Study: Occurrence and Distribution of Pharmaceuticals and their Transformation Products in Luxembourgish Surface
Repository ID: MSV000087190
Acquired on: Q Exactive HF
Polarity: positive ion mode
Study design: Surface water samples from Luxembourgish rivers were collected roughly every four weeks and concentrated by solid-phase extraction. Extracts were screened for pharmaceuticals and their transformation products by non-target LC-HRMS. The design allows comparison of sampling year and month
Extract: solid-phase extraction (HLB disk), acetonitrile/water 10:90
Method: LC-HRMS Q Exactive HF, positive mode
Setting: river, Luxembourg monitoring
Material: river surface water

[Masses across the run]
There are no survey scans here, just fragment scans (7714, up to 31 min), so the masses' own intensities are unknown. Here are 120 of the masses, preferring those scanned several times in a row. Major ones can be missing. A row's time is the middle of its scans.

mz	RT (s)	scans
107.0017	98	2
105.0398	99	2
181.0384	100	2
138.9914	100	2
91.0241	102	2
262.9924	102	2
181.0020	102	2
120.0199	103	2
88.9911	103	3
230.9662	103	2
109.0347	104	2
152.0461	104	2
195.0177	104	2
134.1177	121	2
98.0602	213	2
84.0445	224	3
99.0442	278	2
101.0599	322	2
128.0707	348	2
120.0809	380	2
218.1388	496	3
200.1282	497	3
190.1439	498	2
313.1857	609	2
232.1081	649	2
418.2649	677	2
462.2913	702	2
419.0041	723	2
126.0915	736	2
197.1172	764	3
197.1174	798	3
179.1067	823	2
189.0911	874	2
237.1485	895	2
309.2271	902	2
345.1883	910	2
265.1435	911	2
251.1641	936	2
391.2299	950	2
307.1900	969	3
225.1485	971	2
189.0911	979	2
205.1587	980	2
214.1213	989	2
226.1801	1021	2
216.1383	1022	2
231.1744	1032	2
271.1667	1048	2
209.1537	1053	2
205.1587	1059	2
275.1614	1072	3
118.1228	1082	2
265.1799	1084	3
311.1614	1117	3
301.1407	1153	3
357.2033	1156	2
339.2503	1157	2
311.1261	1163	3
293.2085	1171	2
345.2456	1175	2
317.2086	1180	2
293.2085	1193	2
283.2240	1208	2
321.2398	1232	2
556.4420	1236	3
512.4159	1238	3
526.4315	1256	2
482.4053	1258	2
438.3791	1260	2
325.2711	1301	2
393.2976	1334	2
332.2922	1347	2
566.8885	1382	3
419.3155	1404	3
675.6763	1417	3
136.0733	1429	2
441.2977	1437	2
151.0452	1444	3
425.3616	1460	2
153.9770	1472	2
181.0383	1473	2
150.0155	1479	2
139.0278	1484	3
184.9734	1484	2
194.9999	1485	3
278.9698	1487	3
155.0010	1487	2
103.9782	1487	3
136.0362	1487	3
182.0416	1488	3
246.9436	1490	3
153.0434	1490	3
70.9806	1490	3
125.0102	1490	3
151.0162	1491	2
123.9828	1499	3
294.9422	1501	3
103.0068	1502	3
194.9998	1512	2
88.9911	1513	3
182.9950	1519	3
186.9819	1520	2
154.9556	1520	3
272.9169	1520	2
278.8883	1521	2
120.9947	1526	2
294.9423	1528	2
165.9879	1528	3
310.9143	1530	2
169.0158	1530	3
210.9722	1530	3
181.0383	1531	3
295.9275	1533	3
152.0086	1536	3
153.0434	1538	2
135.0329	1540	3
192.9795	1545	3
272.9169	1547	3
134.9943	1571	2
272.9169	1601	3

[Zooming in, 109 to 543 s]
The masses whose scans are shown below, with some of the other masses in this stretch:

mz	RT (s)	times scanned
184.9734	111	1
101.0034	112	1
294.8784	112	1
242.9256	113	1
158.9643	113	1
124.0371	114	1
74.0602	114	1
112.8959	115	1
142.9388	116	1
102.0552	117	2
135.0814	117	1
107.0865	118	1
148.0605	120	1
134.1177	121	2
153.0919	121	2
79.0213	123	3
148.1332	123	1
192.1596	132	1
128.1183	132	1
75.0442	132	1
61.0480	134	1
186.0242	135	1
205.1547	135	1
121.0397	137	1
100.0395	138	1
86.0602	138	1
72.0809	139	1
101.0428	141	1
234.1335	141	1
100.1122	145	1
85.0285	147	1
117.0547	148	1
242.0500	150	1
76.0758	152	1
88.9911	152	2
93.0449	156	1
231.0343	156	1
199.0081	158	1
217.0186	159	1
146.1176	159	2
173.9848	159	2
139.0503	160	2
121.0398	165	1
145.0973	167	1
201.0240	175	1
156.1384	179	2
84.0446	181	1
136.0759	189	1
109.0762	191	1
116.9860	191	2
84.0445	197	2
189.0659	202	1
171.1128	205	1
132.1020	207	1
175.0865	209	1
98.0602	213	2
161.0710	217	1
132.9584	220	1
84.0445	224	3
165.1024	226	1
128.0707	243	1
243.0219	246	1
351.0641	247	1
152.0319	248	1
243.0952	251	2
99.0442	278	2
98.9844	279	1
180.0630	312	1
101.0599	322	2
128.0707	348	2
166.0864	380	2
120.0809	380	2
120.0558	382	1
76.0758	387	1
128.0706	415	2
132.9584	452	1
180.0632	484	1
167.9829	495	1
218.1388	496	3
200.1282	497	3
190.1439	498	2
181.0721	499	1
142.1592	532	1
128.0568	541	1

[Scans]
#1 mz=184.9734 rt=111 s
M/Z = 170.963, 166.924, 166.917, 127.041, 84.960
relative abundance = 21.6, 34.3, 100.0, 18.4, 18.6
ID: Reads as inorganic or metal-containing ion.

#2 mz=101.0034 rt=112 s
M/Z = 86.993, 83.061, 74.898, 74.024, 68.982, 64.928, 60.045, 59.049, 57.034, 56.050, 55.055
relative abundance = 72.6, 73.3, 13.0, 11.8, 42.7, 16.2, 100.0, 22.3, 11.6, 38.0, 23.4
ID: The ion is C2H6NaOS+. Another ion of the same compound would help confirm this.

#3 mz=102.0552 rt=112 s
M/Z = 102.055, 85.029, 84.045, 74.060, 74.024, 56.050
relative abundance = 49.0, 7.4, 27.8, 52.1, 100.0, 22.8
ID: Likely Homoserine lactone, NC1CCOC1=O (C4H7NO2, [M+H]+). Class: Carboxylic acids and derivatives.
Ranked candidates for C4H7NO2 [M+H]+: Homoserine lactone, NC1CCOC1=O: 0.76; other: 0.24
Peaks: 102.055 C4H8NO2+ precursor; 85.029 C4H5O2+ loss of NH3; 84.045 C4H6NO+ loss of H2O; 74.060 C3H8NO+ loss of CO; 74.024 C2H4NO2+ loss of C2H4; 56.050 C3H6N+ loss of CH2O2

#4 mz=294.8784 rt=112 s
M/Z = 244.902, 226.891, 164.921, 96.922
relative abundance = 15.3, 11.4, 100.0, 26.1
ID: Reads as inorganic or metal-containing ion.

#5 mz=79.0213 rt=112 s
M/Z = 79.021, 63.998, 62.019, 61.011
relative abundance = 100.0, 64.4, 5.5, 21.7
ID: Dimethyl sulfoxide, C[S+](C)[O-]; C2H6OS, [M+H]+. No standard was run.
Ranked candidates for C2H6OS [M+H]+: Dimethyl sulfoxide, C[S+](C)[O-]: 0.90; other: 0.10
Peaks: 79.021 C2H7OS+ precursor; 61.011 C2H5S+ loss of H2O

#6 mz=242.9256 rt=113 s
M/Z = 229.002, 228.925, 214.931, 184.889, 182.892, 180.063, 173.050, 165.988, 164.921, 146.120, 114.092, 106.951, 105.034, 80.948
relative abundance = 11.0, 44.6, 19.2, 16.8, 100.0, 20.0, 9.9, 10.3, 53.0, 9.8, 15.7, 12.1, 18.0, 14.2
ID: Reads as inorganic or metal-containing ion.

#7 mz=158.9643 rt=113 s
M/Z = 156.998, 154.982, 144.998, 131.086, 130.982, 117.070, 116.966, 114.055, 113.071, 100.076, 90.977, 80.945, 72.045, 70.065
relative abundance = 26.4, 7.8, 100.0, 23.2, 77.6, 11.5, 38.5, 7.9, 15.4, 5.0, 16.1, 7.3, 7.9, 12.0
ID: Reads as salt cluster ion. A better scan would help confirm this.

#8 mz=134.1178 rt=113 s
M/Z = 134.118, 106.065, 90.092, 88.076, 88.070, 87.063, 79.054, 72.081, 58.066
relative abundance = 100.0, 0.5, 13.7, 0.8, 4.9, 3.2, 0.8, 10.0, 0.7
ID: Ion C6H16NO2+, likely [M]+ of C6H16NO2; structure open.
Ranked candidates for C6H16NO2 [M]+: bis(2-hydroxyethyl)-dimethylazanium, C[N+](C)(CCO)CCO: 0.45; other: 0.55
Peaks: 134.118 C6H16NO2+ precursor; 90.092 C4H12NO+ loss of C2H4O; 88.076 C4H10NO+ loss of C2H6O; 72.081 C4H10N+ loss of C2H6O2; 58.066 C3H8N+ loss of C3H8O2

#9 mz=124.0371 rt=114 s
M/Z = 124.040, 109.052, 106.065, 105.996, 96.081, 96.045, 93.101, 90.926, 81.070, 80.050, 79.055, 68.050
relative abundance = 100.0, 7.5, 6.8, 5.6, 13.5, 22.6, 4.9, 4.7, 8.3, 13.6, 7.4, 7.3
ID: Small ions: 68.050 C4H6N+.

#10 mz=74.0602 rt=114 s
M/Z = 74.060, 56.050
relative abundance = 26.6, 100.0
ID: Ion C3H8NO+, likely [M+H]+ of C3H7NO; structure open.
Ranked candidates for C3H7NO [M+H]+: Aminoacetone, CC(=O)CN: 0.24; Acetone oxime, CC(C)=NO: 0.06; N-Methylacetamide, CNC(C)=O: 0.03; 3-Aminopropanal, NCCC=O: 0.03; other: 0.64
Peaks: 74.060 C3H8NO+ precursor; 56.050 C3H6N+ loss of H2O

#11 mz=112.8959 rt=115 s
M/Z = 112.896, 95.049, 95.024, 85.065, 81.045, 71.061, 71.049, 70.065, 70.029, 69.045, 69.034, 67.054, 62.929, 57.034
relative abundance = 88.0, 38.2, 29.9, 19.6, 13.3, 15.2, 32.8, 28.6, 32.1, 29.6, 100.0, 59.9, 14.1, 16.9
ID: Unknown.

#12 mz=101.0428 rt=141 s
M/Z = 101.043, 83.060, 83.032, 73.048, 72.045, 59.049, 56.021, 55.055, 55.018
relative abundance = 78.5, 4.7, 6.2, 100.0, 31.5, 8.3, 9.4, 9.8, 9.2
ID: The ion is C4H6NO2+. What was isolated is the M+1 isotope of that ion.

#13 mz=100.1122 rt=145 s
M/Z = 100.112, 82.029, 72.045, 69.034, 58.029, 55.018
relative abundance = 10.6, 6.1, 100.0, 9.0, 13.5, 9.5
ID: Ion formula probably C6H14N+.

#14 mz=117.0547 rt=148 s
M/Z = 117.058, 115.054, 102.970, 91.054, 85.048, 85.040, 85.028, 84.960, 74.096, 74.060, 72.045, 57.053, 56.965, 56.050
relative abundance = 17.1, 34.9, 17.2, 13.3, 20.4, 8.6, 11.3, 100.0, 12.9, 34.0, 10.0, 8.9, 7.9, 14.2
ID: Ion formula probably C5H9O3+. Another ion of the same compound would help confirm this.

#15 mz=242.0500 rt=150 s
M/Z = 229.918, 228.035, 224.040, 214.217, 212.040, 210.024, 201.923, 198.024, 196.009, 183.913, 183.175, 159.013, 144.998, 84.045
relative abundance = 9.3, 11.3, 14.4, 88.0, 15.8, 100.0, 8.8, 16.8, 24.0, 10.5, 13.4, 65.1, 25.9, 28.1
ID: Losses from the precursor: H2O to 224.040, CH2O to 212.040, CH4O to 210.024, C2H6O to 196.009. Small ions: 84.045 C4H6NO+.

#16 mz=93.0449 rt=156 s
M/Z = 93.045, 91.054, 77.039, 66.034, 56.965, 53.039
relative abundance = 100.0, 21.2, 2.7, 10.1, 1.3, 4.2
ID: Ion formula probably C5H5N2+.

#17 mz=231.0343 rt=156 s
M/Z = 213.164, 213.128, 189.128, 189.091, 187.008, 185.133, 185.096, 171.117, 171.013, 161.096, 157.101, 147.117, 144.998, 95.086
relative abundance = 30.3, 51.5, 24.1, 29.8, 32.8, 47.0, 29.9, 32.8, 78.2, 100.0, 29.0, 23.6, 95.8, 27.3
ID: Losses from the precursor: C2H4O2 to 171.013. Small ions: 95.086 C7H11+.

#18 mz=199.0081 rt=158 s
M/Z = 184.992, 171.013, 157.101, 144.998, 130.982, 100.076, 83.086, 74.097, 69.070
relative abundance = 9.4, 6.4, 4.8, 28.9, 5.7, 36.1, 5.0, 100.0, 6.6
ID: No confident match or formula.

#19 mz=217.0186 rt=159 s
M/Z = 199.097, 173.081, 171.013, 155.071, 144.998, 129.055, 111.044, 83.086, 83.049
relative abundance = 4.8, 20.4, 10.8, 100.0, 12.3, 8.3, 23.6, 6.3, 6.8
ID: Losses from the precursor: CH2O2 to 171.013. Small ions: 129.055 C6H9O3+, 111.044 C6H7O2+, 83.049 C5H7O+.

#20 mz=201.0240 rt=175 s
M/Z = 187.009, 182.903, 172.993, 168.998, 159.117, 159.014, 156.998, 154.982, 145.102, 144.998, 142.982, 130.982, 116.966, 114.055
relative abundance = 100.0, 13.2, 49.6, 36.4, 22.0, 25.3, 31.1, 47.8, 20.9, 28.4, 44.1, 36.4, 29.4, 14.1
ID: Losses from the precursor: C2H4 to 172.993, CH4O to 168.998, C2H2O to 159.014, C2H6O to 154.982.

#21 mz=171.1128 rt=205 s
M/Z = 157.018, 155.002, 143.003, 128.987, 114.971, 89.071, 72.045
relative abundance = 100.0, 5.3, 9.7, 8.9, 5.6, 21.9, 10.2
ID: Ion formula probably C8H15N2O2+. Much of the strong signal is not assigned to this ion.

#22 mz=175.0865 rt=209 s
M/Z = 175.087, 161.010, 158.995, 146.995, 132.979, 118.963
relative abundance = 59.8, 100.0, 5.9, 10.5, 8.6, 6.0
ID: Ion formula probably C10H11N2O+. The call may need more than this one scan. Much of the strong signal is not assigned to this ion.

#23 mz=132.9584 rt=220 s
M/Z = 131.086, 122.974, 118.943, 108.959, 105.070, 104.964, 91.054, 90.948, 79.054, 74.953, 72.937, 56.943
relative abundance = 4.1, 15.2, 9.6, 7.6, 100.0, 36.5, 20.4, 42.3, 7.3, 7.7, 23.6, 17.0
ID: Reads as inorganic or metal-containing ion.

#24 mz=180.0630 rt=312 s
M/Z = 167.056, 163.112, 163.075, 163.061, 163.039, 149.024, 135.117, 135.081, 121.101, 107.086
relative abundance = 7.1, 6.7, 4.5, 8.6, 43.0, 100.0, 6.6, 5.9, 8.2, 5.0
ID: Ion formula probably C7H11NNaO3+. Another ion of the same compound would help confirm this. Much of the strong signal is not assigned to this ion.

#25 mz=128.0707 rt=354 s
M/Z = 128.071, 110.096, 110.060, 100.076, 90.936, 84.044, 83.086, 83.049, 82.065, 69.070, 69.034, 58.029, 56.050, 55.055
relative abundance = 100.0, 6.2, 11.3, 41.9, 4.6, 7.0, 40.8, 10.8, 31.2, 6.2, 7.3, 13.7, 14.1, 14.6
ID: Losses from the precursor: H2O to 110.060, CO to 100.076, CH3NO to 83.049, CH2O2 to 82.065. Small ions: 110.060 C6H8NO+, 100.076 C5H10NO+, 84.044 C4H6NO+, 83.049 C5H7O+, 82.065 C5H8N+, 69.070 C5H9+, 69.034 C4H5O+, 58.029 C2H4NO+, 56.050 C3H6N+, 55.055 C4H7+.

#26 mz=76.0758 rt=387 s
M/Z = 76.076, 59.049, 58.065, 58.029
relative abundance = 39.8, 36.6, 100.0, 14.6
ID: Ion C3H10NO+, likely [M+H]+ of C3H9NO; structure open. Class: Organonitrogen compounds.
Ranked candidates for C3H9NO [M+H]+: Alaninol, CC(N)CO: 0.34; 3-Amino-1-propanol, NCCCO: 0.06; 1-Amino-2-propanol, CC(O)CN: 0.04; other: 0.56
Peaks: 76.076 C3H10NO+ precursor; 59.049 C3H7O+ loss of NH3; 58.065 C3H8N+ loss of H2O

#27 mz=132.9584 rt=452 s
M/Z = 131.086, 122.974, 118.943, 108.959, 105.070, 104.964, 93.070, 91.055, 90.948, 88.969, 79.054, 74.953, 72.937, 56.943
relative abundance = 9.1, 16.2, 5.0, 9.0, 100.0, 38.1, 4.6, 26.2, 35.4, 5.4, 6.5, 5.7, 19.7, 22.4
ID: Reads as inorganic or metal-containing ion.

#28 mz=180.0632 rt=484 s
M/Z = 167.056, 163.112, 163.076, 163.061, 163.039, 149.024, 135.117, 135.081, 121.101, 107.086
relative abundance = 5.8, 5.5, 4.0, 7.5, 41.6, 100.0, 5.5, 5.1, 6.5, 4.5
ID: Ion formula probably C7H11NNaO3+. Another ion of the same compound would help confirm this. Much of the strong signal is not assigned to this ion.

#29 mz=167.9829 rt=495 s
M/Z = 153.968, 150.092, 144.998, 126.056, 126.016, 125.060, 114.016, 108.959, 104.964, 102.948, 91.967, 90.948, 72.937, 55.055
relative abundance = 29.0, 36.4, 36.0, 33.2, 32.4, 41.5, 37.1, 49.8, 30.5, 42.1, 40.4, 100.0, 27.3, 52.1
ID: No confident match or formula.

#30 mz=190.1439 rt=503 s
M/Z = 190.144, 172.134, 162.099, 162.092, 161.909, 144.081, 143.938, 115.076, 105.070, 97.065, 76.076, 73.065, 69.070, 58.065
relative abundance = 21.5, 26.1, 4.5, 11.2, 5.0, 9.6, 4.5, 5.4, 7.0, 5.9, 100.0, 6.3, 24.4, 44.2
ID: Tentatively 6-hydroxy-N-(3-hydroxypropyl)hexanamide, O=C(CCCCCO)NCCCO (C9H19NO3, [M+H]+).
Ranked candidates for C9H19NO3 [M+H]+: 6-hydroxy-N-(3-hydroxypropyl)hexanamide, O=C(CCCCCO)NCCCO: 0.65; 6-hydroxy-N-(2-hydroxypropyl)hexanamide, CC(O)CNC(=O)CCCCCO: 0.09; other: 0.26
Peaks: 190.144 C9H20NO3+ precursor; 172.134 C9H18NO2+ loss of H2O; 115.076 C6H11O2+ loss of C3H9NO; 105.070 C8H9+; 97.065 C6H9O+; 76.076 C3H10NO+ loss of C6H10O2; 73.065 C4H9O+ loss of C5H11NO2; 69.070 C5H9+ loss of C4H11NO3; 58.065 C3H8N+ loss of C6H12O3

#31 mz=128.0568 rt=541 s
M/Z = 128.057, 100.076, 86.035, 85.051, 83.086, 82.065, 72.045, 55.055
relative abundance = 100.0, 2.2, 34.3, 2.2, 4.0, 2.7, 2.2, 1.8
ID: Likely Ammeline, Nc1nc(N)nc(O)n1 (C3H5N5O, [M+H]+). Class: Triazines.
Ranked candidates for C3H5N5O [M+H]+: Ammeline, Nc1nc(N)nc(O)n1: 0.73; other: 0.27

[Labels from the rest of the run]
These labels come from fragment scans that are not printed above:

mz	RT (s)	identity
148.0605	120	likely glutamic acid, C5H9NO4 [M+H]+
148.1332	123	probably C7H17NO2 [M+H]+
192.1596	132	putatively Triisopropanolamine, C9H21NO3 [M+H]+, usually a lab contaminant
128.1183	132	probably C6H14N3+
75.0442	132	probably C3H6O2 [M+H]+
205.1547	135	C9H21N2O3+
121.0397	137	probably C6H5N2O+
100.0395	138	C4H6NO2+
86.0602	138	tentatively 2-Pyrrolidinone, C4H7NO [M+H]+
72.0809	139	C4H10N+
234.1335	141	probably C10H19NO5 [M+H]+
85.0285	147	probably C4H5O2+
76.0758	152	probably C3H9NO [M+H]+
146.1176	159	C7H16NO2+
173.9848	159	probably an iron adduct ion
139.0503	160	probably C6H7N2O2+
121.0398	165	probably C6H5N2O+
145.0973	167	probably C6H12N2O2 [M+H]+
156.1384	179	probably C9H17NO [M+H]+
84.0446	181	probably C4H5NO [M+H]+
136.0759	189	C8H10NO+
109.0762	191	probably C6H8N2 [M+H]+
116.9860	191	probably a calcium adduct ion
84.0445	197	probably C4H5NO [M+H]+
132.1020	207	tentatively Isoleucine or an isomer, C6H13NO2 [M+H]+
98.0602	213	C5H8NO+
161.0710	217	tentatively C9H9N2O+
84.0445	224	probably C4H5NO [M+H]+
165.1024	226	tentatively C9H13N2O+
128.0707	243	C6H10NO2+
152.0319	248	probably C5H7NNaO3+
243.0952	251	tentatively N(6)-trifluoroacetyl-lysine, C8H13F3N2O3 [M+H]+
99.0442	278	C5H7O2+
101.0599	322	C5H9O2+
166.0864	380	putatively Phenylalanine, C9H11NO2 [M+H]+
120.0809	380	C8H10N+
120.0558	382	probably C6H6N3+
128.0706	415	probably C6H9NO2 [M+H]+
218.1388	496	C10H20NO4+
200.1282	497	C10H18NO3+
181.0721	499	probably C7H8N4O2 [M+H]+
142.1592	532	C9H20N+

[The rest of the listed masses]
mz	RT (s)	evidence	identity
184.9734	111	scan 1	probably an inorganic or metal-containing ion
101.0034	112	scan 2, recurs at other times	probably C2H6NaOS+ (perhaps background, or a peak's tail)
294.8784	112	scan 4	probably an inorganic or metal-containing ion
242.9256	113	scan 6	probably an inorganic or metal-containing ion
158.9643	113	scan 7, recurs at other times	probably a salt cluster ion (perhaps background, or a peak's tail)
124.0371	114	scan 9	not assigned
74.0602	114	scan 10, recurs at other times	probably C3H7NO [M+H]+ (perhaps background, or a peak's tail)
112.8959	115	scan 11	not assigned
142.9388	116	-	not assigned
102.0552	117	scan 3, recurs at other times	likely Homoserine lactone, C4H7NO2 [M+H]+ (perhaps background, or a peak's tail)
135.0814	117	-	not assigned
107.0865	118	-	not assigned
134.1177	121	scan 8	probably C6H16NO2 [M]+
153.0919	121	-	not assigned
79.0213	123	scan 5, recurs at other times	Dimethyl sulfoxide, C2H6OS [M+H]+, usually a lab contaminant (perhaps background, or a peak's tail)
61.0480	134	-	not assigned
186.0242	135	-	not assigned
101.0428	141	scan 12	perhaps an isotope peak of C4H6NO2+
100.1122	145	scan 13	tentatively C6H14N+
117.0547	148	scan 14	tentatively C5H9O3+
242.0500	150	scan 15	not assigned
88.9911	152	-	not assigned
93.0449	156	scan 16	tentatively C5H5N2+
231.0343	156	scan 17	not assigned
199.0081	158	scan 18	not assigned
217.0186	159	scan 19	not assigned
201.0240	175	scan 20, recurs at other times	not assigned (perhaps background, or a peak's tail)
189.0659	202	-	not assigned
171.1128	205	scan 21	tentatively C8H15N2O2+ (the spectrum may be mixed)
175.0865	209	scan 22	tentatively C10H11N2O+ (the spectrum may be mixed)
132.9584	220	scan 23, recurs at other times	probably an inorganic or metal-containing ion (perhaps background, or a peak's tail)
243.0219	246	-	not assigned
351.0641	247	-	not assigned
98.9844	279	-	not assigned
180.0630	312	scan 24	tentatively C7H11NNaO3+ (the spectrum may be mixed)
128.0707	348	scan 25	not assigned
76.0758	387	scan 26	probably C3H9NO [M+H]+
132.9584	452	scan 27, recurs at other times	probably an inorganic or metal-containing ion (perhaps background, or a peak's tail)
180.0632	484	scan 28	tentatively C7H11NNaO3+ (the spectrum may be mixed)
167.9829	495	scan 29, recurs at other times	not assigned (perhaps background, or a peak's tail)
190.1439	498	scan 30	tentatively 6-hydroxy-N-(3-hydroxypropyl)hexanamide, C9H19NO3 [M+H]+, usually a lab contaminant
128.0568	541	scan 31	likely Ammeline, C3H5N5O [M+H]+